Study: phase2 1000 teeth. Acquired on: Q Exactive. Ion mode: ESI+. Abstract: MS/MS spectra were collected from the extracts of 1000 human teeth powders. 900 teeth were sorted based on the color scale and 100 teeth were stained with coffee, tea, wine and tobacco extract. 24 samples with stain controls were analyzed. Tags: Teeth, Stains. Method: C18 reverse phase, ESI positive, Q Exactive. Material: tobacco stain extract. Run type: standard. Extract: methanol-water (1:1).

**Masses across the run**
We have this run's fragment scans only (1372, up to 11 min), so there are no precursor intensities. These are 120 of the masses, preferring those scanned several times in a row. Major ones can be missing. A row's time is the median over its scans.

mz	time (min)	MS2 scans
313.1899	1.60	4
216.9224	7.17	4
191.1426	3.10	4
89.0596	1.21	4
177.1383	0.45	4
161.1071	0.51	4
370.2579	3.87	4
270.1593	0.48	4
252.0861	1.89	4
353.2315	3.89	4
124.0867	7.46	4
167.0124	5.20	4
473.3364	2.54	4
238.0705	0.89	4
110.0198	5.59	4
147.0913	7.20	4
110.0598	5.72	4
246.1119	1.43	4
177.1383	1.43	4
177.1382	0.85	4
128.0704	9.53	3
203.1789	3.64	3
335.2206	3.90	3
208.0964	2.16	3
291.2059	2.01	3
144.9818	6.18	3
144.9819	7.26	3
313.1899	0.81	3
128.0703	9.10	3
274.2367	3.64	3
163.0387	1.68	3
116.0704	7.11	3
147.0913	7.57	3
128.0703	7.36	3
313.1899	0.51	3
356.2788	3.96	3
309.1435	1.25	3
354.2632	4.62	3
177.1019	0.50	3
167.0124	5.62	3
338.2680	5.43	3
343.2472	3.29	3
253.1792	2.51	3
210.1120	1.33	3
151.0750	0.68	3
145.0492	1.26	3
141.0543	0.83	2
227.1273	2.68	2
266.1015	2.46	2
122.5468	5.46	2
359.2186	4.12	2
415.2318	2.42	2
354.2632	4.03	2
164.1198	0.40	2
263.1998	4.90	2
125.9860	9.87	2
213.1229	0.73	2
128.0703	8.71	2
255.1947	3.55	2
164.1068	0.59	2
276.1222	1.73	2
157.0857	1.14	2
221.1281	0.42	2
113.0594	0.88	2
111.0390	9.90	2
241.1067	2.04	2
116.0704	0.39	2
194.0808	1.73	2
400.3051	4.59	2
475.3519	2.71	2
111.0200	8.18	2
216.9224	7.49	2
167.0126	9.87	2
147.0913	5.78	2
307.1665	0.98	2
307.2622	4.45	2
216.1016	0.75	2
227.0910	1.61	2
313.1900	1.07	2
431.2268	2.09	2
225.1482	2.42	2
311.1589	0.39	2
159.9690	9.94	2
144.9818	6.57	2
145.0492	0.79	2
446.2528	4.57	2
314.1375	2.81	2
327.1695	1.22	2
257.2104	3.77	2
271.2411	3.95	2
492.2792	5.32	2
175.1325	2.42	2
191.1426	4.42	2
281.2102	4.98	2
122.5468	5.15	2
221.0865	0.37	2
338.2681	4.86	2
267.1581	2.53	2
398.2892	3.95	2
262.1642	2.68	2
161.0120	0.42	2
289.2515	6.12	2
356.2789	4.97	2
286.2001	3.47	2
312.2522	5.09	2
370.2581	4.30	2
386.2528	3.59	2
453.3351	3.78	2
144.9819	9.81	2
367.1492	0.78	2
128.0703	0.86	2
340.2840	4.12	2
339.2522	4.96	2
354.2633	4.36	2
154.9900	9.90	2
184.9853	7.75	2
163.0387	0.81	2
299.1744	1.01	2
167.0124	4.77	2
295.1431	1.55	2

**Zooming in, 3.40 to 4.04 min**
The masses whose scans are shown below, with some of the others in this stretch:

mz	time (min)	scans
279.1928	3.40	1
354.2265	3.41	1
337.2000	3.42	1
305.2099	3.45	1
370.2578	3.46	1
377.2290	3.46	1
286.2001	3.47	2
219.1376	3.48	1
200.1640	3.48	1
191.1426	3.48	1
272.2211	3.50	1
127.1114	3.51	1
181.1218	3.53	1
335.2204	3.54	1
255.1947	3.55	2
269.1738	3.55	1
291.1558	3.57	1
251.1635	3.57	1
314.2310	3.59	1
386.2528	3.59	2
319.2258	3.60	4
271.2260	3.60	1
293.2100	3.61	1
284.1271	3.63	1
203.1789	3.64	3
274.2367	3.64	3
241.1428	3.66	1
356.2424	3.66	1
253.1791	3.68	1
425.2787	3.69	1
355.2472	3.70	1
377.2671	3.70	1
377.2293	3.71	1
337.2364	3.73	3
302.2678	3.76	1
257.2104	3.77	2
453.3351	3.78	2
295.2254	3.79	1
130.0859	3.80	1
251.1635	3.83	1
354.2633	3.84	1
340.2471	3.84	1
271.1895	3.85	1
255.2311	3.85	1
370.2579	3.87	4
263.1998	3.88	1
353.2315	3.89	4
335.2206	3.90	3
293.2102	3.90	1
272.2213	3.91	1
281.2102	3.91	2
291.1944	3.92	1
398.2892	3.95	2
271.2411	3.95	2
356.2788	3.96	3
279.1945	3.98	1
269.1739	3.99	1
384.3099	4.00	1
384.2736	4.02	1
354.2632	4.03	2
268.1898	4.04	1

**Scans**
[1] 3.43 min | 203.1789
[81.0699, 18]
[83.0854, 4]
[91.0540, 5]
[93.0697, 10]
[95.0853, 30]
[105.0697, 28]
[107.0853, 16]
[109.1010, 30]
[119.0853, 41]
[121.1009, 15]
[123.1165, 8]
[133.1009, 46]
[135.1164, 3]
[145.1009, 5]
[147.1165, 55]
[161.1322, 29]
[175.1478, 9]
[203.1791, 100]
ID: Ion formula C15H23+; adduct and structure open. Confidence 1.00.
Peak assignments:
- 203.1791 = C15H23+ precursor
- 175.1478 = C13H19+ (loss of C2H4)
- 161.1322 = C12H17+ (loss of C3H6)
- 147.1165 = C11H15+ (loss of C4H8)
- 145.1009 = C11H13+ (loss of C4H10)
- 135.1164 = C10H15+ (loss of C5H8)
- 133.1009 = C10H13+ (loss of C5H10)
- 123.1165 = C9H15+ (loss of C6H8)
- 121.1009 = C9H13+ (loss of C6H10)
- 119.0853 = C9H11+ (loss of C6H12)
- 109.1010 = C8H13+ (loss of C7H10)
- 107.0853 = C8H11+ (loss of C7H12)
- 105.0697 = C8H9+ (loss of C7H14)
- 95.0853 = C7H11+ (loss of C8H12)
- 93.0697 = C7H9+ (loss of C8H14)
- 91.0540 = C7H7+ (loss of C8H16)
- 83.0854 = C6H11+ (loss of C9H12)
- 81.0699 = C6H9+ (loss of C9H14)

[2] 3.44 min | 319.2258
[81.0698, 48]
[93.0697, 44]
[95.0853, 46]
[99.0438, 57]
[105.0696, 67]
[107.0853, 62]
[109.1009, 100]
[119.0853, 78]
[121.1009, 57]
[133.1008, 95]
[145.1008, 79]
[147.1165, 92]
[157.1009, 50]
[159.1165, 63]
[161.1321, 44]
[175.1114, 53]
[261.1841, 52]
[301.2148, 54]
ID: Ion formula C20H31O3+; adduct and structure open. Confidence 1.00.
Peak assignments:
- 301.2148 = C20H29O2+ (loss of H2O)
- 261.1841 = C17H25O2+ (loss of C3H6O)
- 175.1114 = C12H15O+ (loss of C8H16O2)
- 161.1321 = C12H17+ (loss of C8H14O3)
- 159.1165 = C12H15+ (loss of C8H16O3)
- 157.1009 = C12H13+ (loss of C8H18O3)
- 147.1165 = C11H15+ (loss of C9H16O3)
- 145.1008 = C11H13+ (loss of C9H18O3)
- 133.1008 = C10H13+ (loss of C10H18O3)
- 121.1009 = C9H13+ (loss of C11H18O3)
- 119.0853 = C9H11+
- 109.1009 = C8H13+
- 107.0853 = C8H11+
- 105.0696 = C8H9+
- 99.0438 = C5H7O2+
- 95.0853 = C7H11+
- 93.0697 = C7H9+
- 81.0698 = C6H9+

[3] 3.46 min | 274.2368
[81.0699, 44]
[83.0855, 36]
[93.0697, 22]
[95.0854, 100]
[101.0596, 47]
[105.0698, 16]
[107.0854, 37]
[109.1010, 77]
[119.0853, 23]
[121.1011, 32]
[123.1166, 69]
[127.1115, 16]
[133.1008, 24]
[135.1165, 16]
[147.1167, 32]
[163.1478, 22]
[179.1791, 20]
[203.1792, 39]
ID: C15H32NO3+; most likely C15H28O3 as [M+NH4]+. No structure assigned. Confidence 0.95.
Peak assignments:
- 203.1792 = C15H23+
- 179.1791 = C13H23+
- 163.1478 = C12H19+
- 147.1167 = C11H15+
- 135.1165 = C10H15+
- 133.1008 = C10H13+
- 127.1115 = C8H15O+ (loss of C7H17NO2)
- 123.1166 = C9H15+
- 121.1011 = C9H13+
- 119.0853 = C9H11+
- 109.1010 = C8H13+
- 107.0854 = C8H11+
- 105.0698 = C8H9+
- 101.0596 = C5H9O2+ (loss of C10H23NO)
- 95.0854 = C7H11+
- 93.0697 = C7H9+
- 83.0855 = C6H11+ (loss of C9H21NO3)
- 81.0699 = C6H9+

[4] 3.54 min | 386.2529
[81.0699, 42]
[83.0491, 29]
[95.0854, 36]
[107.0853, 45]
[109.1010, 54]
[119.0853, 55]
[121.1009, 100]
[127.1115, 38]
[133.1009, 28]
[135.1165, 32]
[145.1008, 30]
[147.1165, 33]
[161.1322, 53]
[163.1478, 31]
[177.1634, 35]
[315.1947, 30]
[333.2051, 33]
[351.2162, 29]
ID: C20H36NO6+; most likely C20H32O6 as [M+NH4]+. No structure assigned. Confidence 0.99.
Peak assignments:
- 351.2162 = C20H31O5+ (loss of H2O + NH3)
- 333.2051 = C20H29O4+ (loss of 2 H2O + NH3)
- 315.1947 = C20H27O3+
- 177.1634 = C13H21+
- 163.1478 = C12H19+
- 161.1322 = C12H17+
- 147.1165 = C11H15+
- 145.1008 = C11H13+
- 135.1165 = C10H15+
- 133.1009 = C10H13+
- 127.1115 = C8H15O+
- 121.1009 = C9H13+
- 119.0853 = C9H11+
- 109.1010 = C8H13+
- 107.0853 = C8H11+
- 95.0854 = C7H11+
- 83.0491 = C5H7O+
- 81.0699 = C6H9+

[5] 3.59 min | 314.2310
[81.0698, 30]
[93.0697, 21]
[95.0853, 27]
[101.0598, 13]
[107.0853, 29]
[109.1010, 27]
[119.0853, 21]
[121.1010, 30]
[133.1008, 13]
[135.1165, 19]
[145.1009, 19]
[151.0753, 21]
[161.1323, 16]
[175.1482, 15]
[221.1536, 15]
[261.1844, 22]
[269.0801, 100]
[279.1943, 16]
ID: Mass differences fit H2O + NH3 to 279.1943. Low-mass fragments fit 135.1165 C10H15+, 121.1010 C9H13+, 109.1010 C8H13+, 107.0853 C8H11+, 101.0598 C5H9O2+, 95.0853 C7H11+, 93.0697 C7H9+, 81.0698 C6H9+.

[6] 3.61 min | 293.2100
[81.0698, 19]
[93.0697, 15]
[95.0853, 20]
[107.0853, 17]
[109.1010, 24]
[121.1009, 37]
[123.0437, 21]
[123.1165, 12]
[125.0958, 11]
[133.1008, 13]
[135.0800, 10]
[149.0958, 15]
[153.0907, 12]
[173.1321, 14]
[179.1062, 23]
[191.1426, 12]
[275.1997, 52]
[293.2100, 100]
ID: C18H29O3+; most likely C18H28O3 as [M+H]+. No structure assigned. Confidence 0.72.
Peak assignments:
- 293.2100 = C18H29O3+ precursor
- 275.1997 = C18H27O2+ (loss of H2O)
- 191.1426 = C13H19O+ (loss of C5H10O2)
- 179.1062 = C11H15O2+ (loss of C7H14O)
- 173.1321 = C13H17+ (loss of C5H12O3)
- 153.0907 = C9H13O2+ (loss of C9H16O)
- 149.0958 = C10H13O+ (loss of C8H16O2)
- 135.0800 = C9H11O+ (loss of C9H18O2)
- 133.1008 = C10H13+ (loss of C8H16O3)
- 125.0958 = C8H13O+ (loss of C10H16O2)
- 123.1165 = C9H15+ (loss of C9H14O3)
- 123.0437 = C7H7O2+ (loss of C11H22O)
- 121.1009 = C9H13+ (loss of C9H16O3)
- 109.1010 = C8H13+ (loss of C10H16O3)
- 107.0853 = C8H11+ (loss of C10H18O3)
- 95.0853 = C7H11+ (loss of C11H18O3)
- 93.0697 = C7H9+
- 81.0698 = C6H9+

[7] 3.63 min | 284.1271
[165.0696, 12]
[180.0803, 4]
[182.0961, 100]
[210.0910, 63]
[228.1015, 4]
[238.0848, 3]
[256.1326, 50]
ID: C17H18NO3+; most likely C17H17NO3 as [M+H]+. No structure assigned. Confidence 0.95.
Peak assignments:
- 256.1326 = C16H18NO2+ (loss of CO)
- 228.1015 = C14H14NO2+ (loss of C3H4O)
- 210.0910 = C14H12NO+ (loss of C3H6O2)
- 182.0961 = C13H12N+ (loss of C4H6O3)
- 180.0803 = C13H10N+ (loss of C4H8O3)
- 165.0696 = C13H9+ (loss of C4H9NO3)

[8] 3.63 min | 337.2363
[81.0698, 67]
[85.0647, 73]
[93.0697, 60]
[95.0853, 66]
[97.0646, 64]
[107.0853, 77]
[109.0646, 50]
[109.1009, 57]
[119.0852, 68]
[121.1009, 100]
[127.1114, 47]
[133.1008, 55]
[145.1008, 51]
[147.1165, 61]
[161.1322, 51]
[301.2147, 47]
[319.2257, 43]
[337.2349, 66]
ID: Ion formula C20H33O4+; adduct and structure open. Confidence 1.00.
Peak assignments:
- 337.2349 = C20H33O4+ precursor
- 319.2257 = C20H31O3+ (loss of H2O)
- 301.2147 = C20H29O2+ (loss of 2 H2O)
- 161.1322 = C12H17+ (loss of C8H16O4)
- 147.1165 = C11H15+ (loss of C9H18O4)
- 145.1008 = C11H13+ (loss of C9H20O4)
- 133.1008 = C10H13+
- 127.1114 = C8H15O+
- 121.1009 = C9H13+
- 119.0852 = C9H11+
- 109.1009 = C8H13+
- 109.0646 = C7H9O+
- 107.0853 = C8H11+
- 97.0646 = C6H9O+
- 95.0853 = C7H11+
- 93.0697 = C7H9+
- 85.0647 = C5H9O+
- 81.0698 = C6H9+

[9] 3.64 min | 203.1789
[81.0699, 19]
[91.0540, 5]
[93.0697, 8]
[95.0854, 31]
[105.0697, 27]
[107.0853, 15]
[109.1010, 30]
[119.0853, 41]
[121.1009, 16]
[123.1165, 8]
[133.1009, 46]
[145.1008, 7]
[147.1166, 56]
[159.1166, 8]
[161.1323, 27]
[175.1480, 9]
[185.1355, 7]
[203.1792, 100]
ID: Ion formula C15H23+; adduct and structure open. Confidence 1.00.
Peak assignments:
- 203.1792 = C15H23+ precursor
- 175.1480 = C13H19+ (loss of C2H4)
- 161.1323 = C12H17+ (loss of C3H6)
- 159.1166 = C12H15+ (loss of C3H8)
- 147.1166 = C11H15+ (loss of C4H8)
- 145.1008 = C11H13+ (loss of C4H10)
- 133.1009 = C10H13+ (loss of C5H10)
- 123.1165 = C9H15+ (loss of C6H8)
- 121.1009 = C9H13+ (loss of C6H10)
- 119.0853 = C9H11+ (loss of C6H12)
- 109.1010 = C8H13+ (loss of C7H10)
- 107.0853 = C8H11+ (loss of C7H12)
- 105.0697 = C8H9+ (loss of C7H14)
- 95.0854 = C7H11+ (loss of C8H12)
- 93.0697 = C7H9+ (loss of C8H14)
- 91.0540 = C7H7+ (loss of C8H16)
- 81.0699 = C6H9+ (loss of C9H14)

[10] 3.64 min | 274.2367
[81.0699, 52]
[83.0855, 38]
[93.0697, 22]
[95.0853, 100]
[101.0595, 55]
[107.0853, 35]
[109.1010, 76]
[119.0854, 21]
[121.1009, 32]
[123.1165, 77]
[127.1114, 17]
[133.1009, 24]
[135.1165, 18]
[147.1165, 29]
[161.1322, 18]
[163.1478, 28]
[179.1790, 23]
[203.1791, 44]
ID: C15H32NO3+; most likely C15H28O3 as [M+NH4]+. No structure assigned. Confidence 0.95.
Peak assignments:
- 203.1791 = C15H23+
- 179.1790 = C13H23+
- 163.1478 = C12H19+
- 161.1322 = C12H17+
- 147.1165 = C11H15+
- 135.1165 = C10H15+
- 133.1009 = C10H13+
- 127.1114 = C8H15O+ (loss of C7H17NO2)
- 123.1165 = C9H15+
- 121.1009 = C9H13+
- 119.0854 = C9H11+
- 109.1010 = C8H13+
- 107.0853 = C8H11+
- 101.0595 = C5H9O2+ (loss of C10H23NO)
- 95.0853 = C7H11+
- 93.0697 = C7H9+
- 83.0855 = C6H11+ (loss of C9H21NO3)
- 81.0699 = C6H9+

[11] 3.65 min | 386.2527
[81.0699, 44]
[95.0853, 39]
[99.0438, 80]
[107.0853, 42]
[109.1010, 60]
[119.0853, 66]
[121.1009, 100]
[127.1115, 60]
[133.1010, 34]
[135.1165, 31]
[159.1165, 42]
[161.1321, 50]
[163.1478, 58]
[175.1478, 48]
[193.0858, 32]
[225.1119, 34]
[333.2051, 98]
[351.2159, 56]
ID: Ion formula C20H36NO6+; adduct and structure open. Confidence 1.00.
Peak assignments:
- 351.2159 = C20H31O5+ (loss of H2O + NH3)
- 333.2051 = C20H29O4+ (loss of 2 H2O + NH3)
- 225.1119 = C12H17O4+ (loss of C8H19NO2)
- 193.0858 = C11H13O3+
- 175.1478 = C13H19+
- 163.1478 = C12H19+
- 161.1321 = C12H17+
- 159.1165 = C12H15+
- 135.1165 = C10H15+
- 133.1010 = C10H13+
- 127.1115 = C8H15O+
- 121.1009 = C9H13+
- 119.0853 = C9H11+
- 109.1010 = C8H13+
- 107.0853 = C8H11+
- 99.0438 = C5H7O2+
- 95.0853 = C7H11+
- 81.0699 = C6H9+

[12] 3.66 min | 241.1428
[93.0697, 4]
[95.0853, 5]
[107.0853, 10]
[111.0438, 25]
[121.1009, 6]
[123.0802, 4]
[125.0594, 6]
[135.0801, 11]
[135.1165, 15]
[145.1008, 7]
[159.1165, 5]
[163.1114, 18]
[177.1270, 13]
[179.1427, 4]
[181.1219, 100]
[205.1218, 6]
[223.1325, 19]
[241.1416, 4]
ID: C13H21O4+; most likely C13H20O4 as [M+H]+. No structure assigned. Confidence 0.94.
Peak assignments:
- 241.1416 = C13H21O4+ precursor
- 223.1325 = C13H19O3+ (loss of H2O)
- 205.1218 = C13H17O2+ (loss of 2 H2O)
- 181.1219 = C11H17O2+ (loss of C2H4O2)
- 179.1427 = C12H19O+ (loss of CH2O3)
- 177.1270 = C12H17O+ (loss of CH2O2 + H2O)
- 163.1114 = C11H15O+ (loss of C2H6O3)
- 159.1165 = C12H15+
- 145.1008 = C11H13+
- 135.1165 = C10H15+ (loss of C3H6O4)
- 135.0801 = C9H11O+ (loss of C4H10O3)
- 125.0594 = C7H9O2+ (loss of C6H12O2)
- 123.0802 = C8H11O+ (loss of C5H10O3)
- 121.1009 = C9H13+ (loss of C4H8O4)
- 111.0438 = C6H7O2+ (loss of C7H14O2)
- 107.0853 = C8H11+ (loss of C5H10O4)
- 95.0853 = C7H11+ (loss of C6H10O4)
- 93.0697 = C7H9+ (loss of C6H12O4)

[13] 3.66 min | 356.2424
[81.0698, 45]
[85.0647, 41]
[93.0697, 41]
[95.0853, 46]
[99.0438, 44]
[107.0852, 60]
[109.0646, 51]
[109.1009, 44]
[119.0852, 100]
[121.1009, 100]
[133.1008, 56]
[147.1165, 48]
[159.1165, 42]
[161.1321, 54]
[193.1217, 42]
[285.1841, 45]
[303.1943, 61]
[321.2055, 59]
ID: C19H34NO5+; most likely C19H30O5 as [M+NH4]+. No structure assigned. Confidence 0.99.
Peak assignments:
- 321.2055 = C19H29O4+ (loss of H2O + NH3)
- 303.1943 = C19H27O3+ (loss of 2 H2O + NH3)
- 285.1841 = C19H25O2+
- 193.1217 = C12H17O2+ (loss of C7H17NO3)
- 161.1321 = C12H17+ (loss of C7H17NO5)
- 159.1165 = C12H15+
- 147.1165 = C11H15+
- 133.1008 = C10H13+
- 121.1009 = C9H13+
- 119.0852 = C9H11+
- 109.1009 = C8H13+
- 109.0646 = C7H9O+
- 107.0852 = C8H11+
- 99.0438 = C5H7O2+
- 95.0853 = C7H11+
- 93.0697 = C7H9+
- 85.0647 = C5H9O+
- 81.0698 = C6H9+

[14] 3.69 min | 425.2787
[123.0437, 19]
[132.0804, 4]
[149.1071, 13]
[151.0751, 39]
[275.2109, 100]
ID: Tentatively CCCCN(Cc1ccccc1)C(=O)C1CCN(Cc2ccc(O)c(OCC)c2)CC1 (C26H36N2O3, [M+H]+). Confidence 0.65.
Structure candidates for C26H36N2O3 [M+H]+, most likely first:
- CCCCN(Cc1ccccc1)C(=O)C1CCN(Cc2ccc(O)c(OCC)c2)CC1 (0.65)
- other (0.35)
Peak assignments:
- 275.2109 = C17H27N2O+ (loss of C9H10O2)
- 151.0751 = C9H11O2+
- 149.1071 = C9H13N2+
- 132.0804 = C9H10N+
- 123.0437 = C7H7O2+

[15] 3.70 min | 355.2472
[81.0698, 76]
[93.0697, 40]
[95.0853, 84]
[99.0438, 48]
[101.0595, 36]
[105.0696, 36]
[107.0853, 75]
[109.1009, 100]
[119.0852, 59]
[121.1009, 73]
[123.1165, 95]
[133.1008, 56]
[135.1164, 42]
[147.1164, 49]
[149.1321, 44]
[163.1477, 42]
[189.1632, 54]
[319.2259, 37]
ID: Ion formula C20H35O5+; adduct and structure open. Confidence 1.00.
Peak assignments:
- 319.2259 = C20H31O3+ (loss of 2 H2O)
- 189.1632 = C14H21+ (loss of C6H14O5)
- 163.1477 = C12H19+ (loss of C8H16O5)
- 149.1321 = C11H17+
- 147.1164 = C11H15+
- 135.1164 = C10H15+
- 133.1008 = C10H13+
- 123.1165 = C9H15+
- 121.1009 = C9H13+
- 119.0852 = C9H11+
- 109.1009 = C8H13+
- 107.0853 = C8H11+
- 105.0696 = C8H9+
- 101.0595 = C5H9O2+
- 99.0438 = C5H7O2+
- 95.0853 = C7H11+
- 93.0697 = C7H9+
- 81.0698 = C6H9+

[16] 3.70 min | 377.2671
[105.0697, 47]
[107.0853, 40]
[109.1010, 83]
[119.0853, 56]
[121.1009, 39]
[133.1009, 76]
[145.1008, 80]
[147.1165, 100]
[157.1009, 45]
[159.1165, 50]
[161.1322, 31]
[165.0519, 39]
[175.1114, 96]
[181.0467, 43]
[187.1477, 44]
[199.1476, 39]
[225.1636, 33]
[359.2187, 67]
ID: Tentative composition C23H37O4+. Confidence 0.82.
Peak assignments:
- 199.1476 = C15H19+ (loss of C8H18O4)
- 187.1477 = C14H19+ (loss of C9H18O4)
- 175.1114 = C12H15O+
- 161.1322 = C12H17+
- 159.1165 = C12H15+
- 157.1009 = C12H13+
- 147.1165 = C11H15+
- 145.1008 = C11H13+
- 133.1009 = C10H13+
- 121.1009 = C9H13+
- 119.0853 = C9H11+
- 109.1010 = C8H13+
- 107.0853 = C8H11+
- 105.0697 = C8H9+

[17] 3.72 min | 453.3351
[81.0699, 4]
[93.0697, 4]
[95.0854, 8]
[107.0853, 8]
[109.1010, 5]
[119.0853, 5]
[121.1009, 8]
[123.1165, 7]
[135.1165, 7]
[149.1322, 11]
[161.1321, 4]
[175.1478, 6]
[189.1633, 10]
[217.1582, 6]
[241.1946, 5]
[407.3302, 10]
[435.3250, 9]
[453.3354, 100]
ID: Ion formula C30H45O3+; adduct and structure open. Confidence 1.00.
Structure candidates, most likely first:
- enoxolone, CC1(C(=O)O)CCC2(C)CCC3(C)C(=CC(=O)C4C5(C)CCC(O)C(C)(C)C5CCC43C)C2C1 as [M+H-H2O]+ (0.15)
- CC1(C)CCC2(C(=O)O)CCC3(C)C(C(=O)C=C4C5(C)CC=CC(C)(C)C5CCC43C)C2C1 as [M+H]+ (0.07)
- C=C(C)C1CCC2(C(=O)O)CCC3(C)C(CCC4C5(C)CCC(=O)C(C)(C)C5C(O)CC43C)C12 as [M+H-H2O]+ (0.06)
- CC1(C(=O)O)CCC2(C)CCC3(C)C(=C2C1)CC(=O)C1C2(C)CC=CC(C)(C)C2CCC13C as [M+H]+ (in silico) (0.04)
- other (0.68)
Peak assignments:
- 453.3354 = C30H45O3+ precursor
- 435.3250 = C30H43O2+ (loss of H2O)
- 407.3302 = C29H43O+ (loss of CH2O2)
- 241.1946 = C18H25+
- 217.1582 = C15H21O+
- 189.1633 = C14H21+
- 175.1478 = C13H19+
- 161.1321 = C12H17+
- 149.1322 = C11H17+
- 135.1165 = C10H15+
- 123.1165 = C9H15+
- 121.1009 = C9H13+
- 119.0853 = C9H11+
- 109.1010 = C8H13+
- 107.0853 = C8H11+
- 95.0854 = C7H11+
- 93.0697 = C7H9+
- 81.0699 = C6H9+

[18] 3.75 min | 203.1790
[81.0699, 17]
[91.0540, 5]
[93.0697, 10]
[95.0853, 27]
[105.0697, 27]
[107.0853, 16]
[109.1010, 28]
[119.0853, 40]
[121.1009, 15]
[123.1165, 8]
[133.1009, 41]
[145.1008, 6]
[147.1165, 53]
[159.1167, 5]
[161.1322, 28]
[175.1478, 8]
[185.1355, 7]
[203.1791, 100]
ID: Ion formula C15H23+; adduct and structure open. Confidence 1.00.
Peak assignments:
- 203.1791 = C15H23+ precursor
- 175.1478 = C13H19+ (loss of C2H4)
- 161.1322 = C12H17+ (loss of C3H6)
- 159.1167 = C12H15+ (loss of C3H8)
- 147.1165 = C11H15+ (loss of C4H8)
- 145.1008 = C11H13+ (loss of C4H10)
- 133.1009 = C10H13+ (loss of C5H10)
- 123.1165 = C9H15+ (loss of C6H8)
- 121.1009 = C9H13+ (loss of C6H10)
- 119.0853 = C9H11+ (loss of C6H12)
- 109.1010 = C8H13+ (loss of C7H10)
- 107.0853 = C8H11+ (loss of C7H12)
- 105.0697 = C8H9+ (loss of C7H14)
- 95.0853 = C7H11+ (loss of C8H12)
- 93.0697 = C7H9+ (loss of C8H14)
- 91.0540 = C7H7+ (loss of C8H16)
- 81.0699 = C6H9+ (loss of C9H14)

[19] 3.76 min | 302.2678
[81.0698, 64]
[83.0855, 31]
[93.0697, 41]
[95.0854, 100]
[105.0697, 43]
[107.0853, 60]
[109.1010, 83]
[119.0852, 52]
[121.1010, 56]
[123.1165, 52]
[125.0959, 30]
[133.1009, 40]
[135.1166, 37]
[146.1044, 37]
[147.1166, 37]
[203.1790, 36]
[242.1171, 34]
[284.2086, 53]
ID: Formula candidates: C17H36NO3+ 0.51. Under C17H36NO3+: fragments: 203.1790 C15H23+, 147.1166 C11H15+, 135.1166 C10H15+, 133.1009 C10H13+, 125.0959 C8H13O+, 123.1165 C9H15+, 121.1010 C9H13+, 119.0852 C9H11+, 109.1010 C8H13+, 107.0853 C8H11+, 105.0697 C8H9+, 95.0854 C7H11+, 93.0697 C7H9+, 83.0855 C6H11+, 81.0698 C6H9+.

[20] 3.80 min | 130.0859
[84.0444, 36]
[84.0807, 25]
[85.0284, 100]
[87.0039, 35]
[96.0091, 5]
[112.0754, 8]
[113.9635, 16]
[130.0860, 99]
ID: Ion formula C6H12NO2+; adduct and structure open. Confidence 1.00.
Peak assignments:
- 130.0860 = C6H12NO2+ precursor
- 112.0754 = C6H10NO+ (loss of H2O)
- 85.0284 = C4H5O2+ (loss of C2H7N)
- 84.0807 = C5H10N+ (loss of CH2O2)
- 84.0444 = C4H6NO+ (loss of C2H6O)

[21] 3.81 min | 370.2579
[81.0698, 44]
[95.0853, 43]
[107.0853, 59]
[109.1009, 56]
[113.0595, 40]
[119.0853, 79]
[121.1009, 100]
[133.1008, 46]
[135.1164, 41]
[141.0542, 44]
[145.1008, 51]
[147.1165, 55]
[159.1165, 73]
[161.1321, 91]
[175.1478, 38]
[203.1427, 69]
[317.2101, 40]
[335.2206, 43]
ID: Ion formula C20H36NO5+; adduct and structure open. Confidence 1.00.
Peak assignments:
- 335.2206 = C20H31O4+ (loss of H2O + NH3)
- 317.2101 = C20H29O3+ (loss of 2 H2O + NH3)
- 203.1427 = C14H19O+
- 175.1478 = C13H19+ (loss of C7H17NO5)
- 161.1321 = C12H17+
- 159.1165 = C12H15+
- 147.1165 = C11H15+
- 145.1008 = C11H13+
- 141.0542 = C7H9O3+
- 135.1164 = C10H15+
- 133.1008 = C10H13+
- 121.1009 = C9H13+
- 119.0853 = C9H11+
- 113.0595 = C6H9O2+
- 109.1009 = C8H13+
- 107.0853 = C8H11+
- 95.0853 = C7H11+
- 81.0698 = C6H9+

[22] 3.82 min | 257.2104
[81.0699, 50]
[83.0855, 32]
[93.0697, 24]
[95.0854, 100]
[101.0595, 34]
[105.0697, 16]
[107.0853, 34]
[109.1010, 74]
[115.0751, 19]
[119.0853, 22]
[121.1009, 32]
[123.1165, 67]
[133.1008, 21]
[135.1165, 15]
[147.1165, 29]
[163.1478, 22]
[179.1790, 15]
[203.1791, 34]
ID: Ion formula C15H29O3+; adduct and structure open. Confidence 0.99.
Peak assignments:
- 203.1791 = C15H23+ (loss of 3 H2O)
- 179.1790 = C13H23+ (loss of C2H6O3)
- 163.1478 = C12H19+
- 135.1165 = C10H15+
- 133.1008 = C10H13+
- 123.1165 = C9H15+ (loss of C6H14O3)
- 121.1009 = C9H13+
- 119.0853 = C9H11+
- 115.0751 = C6H11O2+ (loss of C9H18O)
- 109.1010 = C8H13+ (loss of C7H16O3)
- 107.0853 = C8H11+
- 105.0697 = C8H9+
- 101.0595 = C5H9O2+ (loss of C10H20O)
- 95.0854 = C7H11+ (loss of C8H18O3)
- 93.0697 = C7H9+
- 83.0855 = C6H11+ (loss of C9H18O3)
- 81.0699 = C6H9+ (loss of C9H20O3)

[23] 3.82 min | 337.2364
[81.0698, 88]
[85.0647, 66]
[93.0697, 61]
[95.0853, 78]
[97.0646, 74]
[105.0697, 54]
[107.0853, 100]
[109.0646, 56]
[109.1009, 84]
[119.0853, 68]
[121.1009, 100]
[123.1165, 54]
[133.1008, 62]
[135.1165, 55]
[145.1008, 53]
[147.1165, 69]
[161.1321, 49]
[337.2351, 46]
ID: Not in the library, but it fragments like 6-Oxocativic acid (CC1=CC(=O)C2C(C)(C)CCCC2(C)C1CCC(C)CC(=O)O) offset by +15.9949 = +O. 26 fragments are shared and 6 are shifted. Likely C20H32O4, observed as [M+H]+. Treat the relationship as a lead only.
Peak assignments:
- 337.2351 = C20H33O4+ precursor
- 161.1321 = C12H17+ (loss of C8H16O4)
- 147.1165 = C11H15+ (loss of C9H18O4)
- 145.1008 = C11H13+ (loss of C9H20O4)
- 135.1165 = C10H15+
- 133.1008 = C10H13+
- 123.1165 = C9H15+
- 121.1009 = C9H13+
- 119.0853 = C9H11+
- 109.1009 = C8H13+
- 109.0646 = C7H9O+
- 107.0853 = C8H11+
- 105.0697 = C8H9+
- 97.0646 = C6H9O+
- 95.0853 = C7H11+
- 93.0697 = C7H9+
- 81.0698 = C6H9+

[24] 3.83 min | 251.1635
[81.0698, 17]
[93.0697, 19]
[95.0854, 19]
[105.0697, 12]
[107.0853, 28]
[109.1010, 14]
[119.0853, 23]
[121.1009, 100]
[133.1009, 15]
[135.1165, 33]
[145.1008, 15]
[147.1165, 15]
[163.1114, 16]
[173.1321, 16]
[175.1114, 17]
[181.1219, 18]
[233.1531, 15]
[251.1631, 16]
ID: C15H23O3+; most likely C15H22O3 as [M+H]+. No structure assigned. Confidence 0.84.
Peak assignments:
- 251.1631 = C15H23O3+ precursor
- 233.1531 = C15H21O2+ (loss of H2O)
- 181.1219 = C11H17O2+ (loss of C4H6O)
- 175.1114 = C12H15O+ (loss of C3H8O2)
- 173.1321 = C13H17+ (loss of C2H6O3)
- 163.1114 = C11H15O+ (loss of C4H8O2)
- 147.1165 = C11H15+ (loss of C4H8O3)
- 145.1008 = C11H13+ (loss of C4H10O3)
- 135.1165 = C10H15+ (loss of C5H8O3)
- 133.1009 = C10H13+ (loss of C5H10O3)
- 121.1009 = C9H13+ (loss of C6H10O3)
- 119.0853 = C9H11+ (loss of C6H12O3)
- 109.1010 = C8H13+ (loss of C7H10O3)
- 107.0853 = C8H11+ (loss of C7H12O3)
- 105.0697 = C8H9+ (loss of C7H14O3)
- 95.0854 = C7H11+ (loss of C8H12O3)
- 93.0697 = C7H9+ (loss of C8H14O3)
- 81.0698 = C6H9+ (loss of C9H14O3)

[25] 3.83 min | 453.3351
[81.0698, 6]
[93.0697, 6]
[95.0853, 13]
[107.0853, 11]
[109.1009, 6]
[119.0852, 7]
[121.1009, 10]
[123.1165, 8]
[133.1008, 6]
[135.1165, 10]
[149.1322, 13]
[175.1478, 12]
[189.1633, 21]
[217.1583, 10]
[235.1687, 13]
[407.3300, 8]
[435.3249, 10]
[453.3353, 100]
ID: Ion formula C30H45O3+; adduct and structure open. Confidence 1.00.
Peak assignments:
- 453.3353 = C30H45O3+ precursor
- 435.3249 = C30H43O2+ (loss of H2O)
- 407.3300 = C29H43O+ (loss of CH2O2)
- 235.1687 = C15H23O2+
- 217.1583 = C15H21O+
- 189.1633 = C14H21+
- 175.1478 = C13H19+
- 149.1322 = C11H17+
- 135.1165 = C10H15+
- 133.1008 = C10H13+
- 123.1165 = C9H15+
- 121.1009 = C9H13+
- 119.0852 = C9H11+
- 109.1009 = C8H13+
- 107.0853 = C8H11+
- 95.0853 = C7H11+
- 93.0697 = C7H9+
- 81.0698 = C6H9+

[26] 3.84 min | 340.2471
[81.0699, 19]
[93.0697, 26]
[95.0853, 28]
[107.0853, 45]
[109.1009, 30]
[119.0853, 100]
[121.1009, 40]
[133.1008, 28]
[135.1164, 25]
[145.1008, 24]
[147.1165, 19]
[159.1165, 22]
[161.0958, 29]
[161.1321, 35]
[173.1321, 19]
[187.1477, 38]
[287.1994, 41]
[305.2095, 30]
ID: C19H34NO4+; most likely C19H30O4 as [M+NH4]+. No structure assigned. Confidence 0.98.
Peak assignments:
- 305.2095 = C19H29O3+ (loss of H2O + NH3)
- 287.1994 = C19H27O2+ (loss of 2 H2O + NH3)
- 173.1321 = C13H17+
- 161.1321 = C12H17+ (loss of C7H17NO4)
- 161.0958 = C11H13O+
- 159.1165 = C12H15+
- 147.1165 = C11H15+ (loss of C8H19NO4)
- 145.1008 = C11H13+
- 135.1164 = C10H15+
- 133.1008 = C10H13+
- 121.1009 = C9H13+
- 119.0853 = C9H11+
- 109.1009 = C8H13+
- 107.0853 = C8H11+
- 95.0853 = C7H11+
- 93.0697 = C7H9+
- 81.0699 = C6H9+

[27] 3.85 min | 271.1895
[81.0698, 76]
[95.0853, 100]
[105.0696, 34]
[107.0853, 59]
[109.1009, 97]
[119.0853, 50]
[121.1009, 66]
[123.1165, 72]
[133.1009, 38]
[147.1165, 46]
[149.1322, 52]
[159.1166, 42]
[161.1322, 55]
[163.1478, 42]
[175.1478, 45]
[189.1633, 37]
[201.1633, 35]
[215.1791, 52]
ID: C15H27O4+; most likely C15H26O4 as [M+H]+. No structure assigned. Confidence 0.89.
Peak assignments:
- 189.1633 = C14H21+
- 175.1478 = C13H19+
- 163.1478 = C12H19+ (loss of C3H8O4)
- 161.1322 = C12H17+
- 159.1166 = C12H15+
- 149.1322 = C11H17+ (loss of C4H10O4)
- 147.1165 = C11H15+
- 133.1009 = C10H13+
- 123.1165 = C9H15+ (loss of C6H12O4)
- 121.1009 = C9H13+ (loss of C6H14O4)
- 119.0853 = C9H11+
- 109.1009 = C8H13+ (loss of C7H14O4)
- 107.0853 = C8H11+ (loss of C7H16O4)
- 105.0696 = C8H9+
- 95.0853 = C7H11+ (loss of C8H16O4)
- 81.0698 = C6H9+ (loss of C9H18O4)

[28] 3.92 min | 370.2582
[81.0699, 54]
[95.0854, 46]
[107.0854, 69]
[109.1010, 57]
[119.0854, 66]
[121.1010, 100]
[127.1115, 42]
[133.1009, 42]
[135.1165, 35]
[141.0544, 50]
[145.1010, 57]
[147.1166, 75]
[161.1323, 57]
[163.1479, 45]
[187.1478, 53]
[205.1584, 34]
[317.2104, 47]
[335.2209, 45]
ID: Ion formula C20H36NO5+; adduct and structure open. Confidence 1.00.
Peak assignments:
- 335.2209 = C20H31O4+ (loss of H2O + NH3)
- 317.2104 = C20H29O3+ (loss of 2 H2O + NH3)
- 205.1584 = C14H21O+ (loss of C6H15NO4)
- 187.1478 = C14H19+
- 163.1479 = C12H19+
- 161.1323 = C12H17+
- 147.1166 = C11H15+
- 145.1010 = C11H13+
- 141.0544 = C7H9O3+
- 135.1165 = C10H15+
- 133.1009 = C10H13+
- 127.1115 = C8H15O+
- 121.1010 = C9H13+
- 119.0854 = C9H11+
- 109.1010 = C8H13+
- 107.0854 = C8H11+
- 95.0854 = C7H11+
- 81.0699 = C6H9+

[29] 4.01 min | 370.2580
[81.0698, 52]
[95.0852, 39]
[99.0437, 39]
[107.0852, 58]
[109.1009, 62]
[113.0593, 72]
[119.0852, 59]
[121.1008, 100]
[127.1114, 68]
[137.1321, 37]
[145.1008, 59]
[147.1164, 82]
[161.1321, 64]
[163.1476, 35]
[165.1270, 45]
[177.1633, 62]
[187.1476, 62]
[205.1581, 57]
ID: Ion formula C20H36NO5+; adduct and structure open. Confidence 1.00.
Peak assignments:
- 205.1581 = C14H21O+ (loss of C6H15NO4)
- 187.1476 = C14H19+
- 177.1633 = C13H21+ (loss of C7H15NO5)
- 165.1270 = C11H17O+
- 163.1476 = C12H19+
- 161.1321 = C12H17+
- 147.1164 = C11H15+
- 145.1008 = C11H13+
- 137.1321 = C10H17+
- 127.1114 = C8H15O+
- 121.1008 = C9H13+
- 119.0852 = C9H11+
- 113.0593 = C6H9O2+
- 109.1009 = C8H13+
- 107.0852 = C8H11+
- 99.0437 = C5H7O2+
- 95.0852 = C7H11+
- 81.0698 = C6H9+

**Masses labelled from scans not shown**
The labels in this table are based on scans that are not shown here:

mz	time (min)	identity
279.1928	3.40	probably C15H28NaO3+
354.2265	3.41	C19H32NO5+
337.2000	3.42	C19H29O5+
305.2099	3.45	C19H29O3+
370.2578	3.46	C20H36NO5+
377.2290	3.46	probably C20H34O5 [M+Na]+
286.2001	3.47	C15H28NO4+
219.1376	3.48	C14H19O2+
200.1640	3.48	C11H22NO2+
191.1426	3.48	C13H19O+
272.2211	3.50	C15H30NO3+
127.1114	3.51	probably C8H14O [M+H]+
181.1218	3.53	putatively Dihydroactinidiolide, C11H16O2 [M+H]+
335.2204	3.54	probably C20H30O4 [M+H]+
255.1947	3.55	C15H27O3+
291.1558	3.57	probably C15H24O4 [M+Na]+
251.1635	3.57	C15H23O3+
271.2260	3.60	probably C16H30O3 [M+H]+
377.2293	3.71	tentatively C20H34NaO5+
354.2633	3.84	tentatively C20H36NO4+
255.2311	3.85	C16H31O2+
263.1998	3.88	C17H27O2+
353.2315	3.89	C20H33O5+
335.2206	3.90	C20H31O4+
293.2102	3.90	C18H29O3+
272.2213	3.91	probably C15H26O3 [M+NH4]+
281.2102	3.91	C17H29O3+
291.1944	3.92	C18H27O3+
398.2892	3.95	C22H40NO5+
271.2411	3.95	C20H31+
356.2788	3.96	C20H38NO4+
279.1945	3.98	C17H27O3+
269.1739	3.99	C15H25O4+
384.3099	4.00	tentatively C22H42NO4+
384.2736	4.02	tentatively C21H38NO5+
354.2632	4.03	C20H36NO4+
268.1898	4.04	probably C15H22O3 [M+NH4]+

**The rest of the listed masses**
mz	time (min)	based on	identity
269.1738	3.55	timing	probably [M+H]+ of the molecule that gives 291.1558 (C15H24O4)
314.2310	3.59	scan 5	unknown
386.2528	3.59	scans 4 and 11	probably C20H32O6 [M+NH4]+
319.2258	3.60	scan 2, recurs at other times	C20H31O3+ (perhaps background, or a peak's tail)
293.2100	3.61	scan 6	probably C18H28O3 [M+H]+
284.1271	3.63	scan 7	probably C17H17NO3 [M+H]+
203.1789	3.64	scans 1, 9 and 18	C15H23+
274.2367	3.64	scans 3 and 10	probably C15H28O3 [M+NH4]+
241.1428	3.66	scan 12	probably C13H20O4 [M+H]+
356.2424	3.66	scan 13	probably C19H30O5 [M+NH4]+
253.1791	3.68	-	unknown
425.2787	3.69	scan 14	tentatively CCCCN(Cc1ccccc1)C(=O)C1CCN(Cc2ccc(O)c(OCC)c2)CC1, C26H36N2O3 [M+H]+
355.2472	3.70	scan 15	C20H35O5+
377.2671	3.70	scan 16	tentatively C23H37O4+
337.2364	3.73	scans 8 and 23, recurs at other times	probably C20H32O4 [M+H]+ (perhaps background, or a peak's tail)
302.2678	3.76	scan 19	unknown
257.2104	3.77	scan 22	C15H29O3+
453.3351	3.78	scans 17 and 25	C30H45O3+
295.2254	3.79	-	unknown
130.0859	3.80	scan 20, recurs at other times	C6H12NO2+ (perhaps background, or a peak's tail)
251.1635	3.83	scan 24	probably C15H22O3 [M+H]+
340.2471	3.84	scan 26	probably C19H30O4 [M+NH4]+
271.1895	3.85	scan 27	probably C15H26O4 [M+H]+
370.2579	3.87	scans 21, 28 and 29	C20H36NO5+

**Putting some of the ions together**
- At 3.57 min, 2 masses probably come from one molecule, C15H24O4: 291.1558 [M+Na]+ and 269.1738 [M+H]+.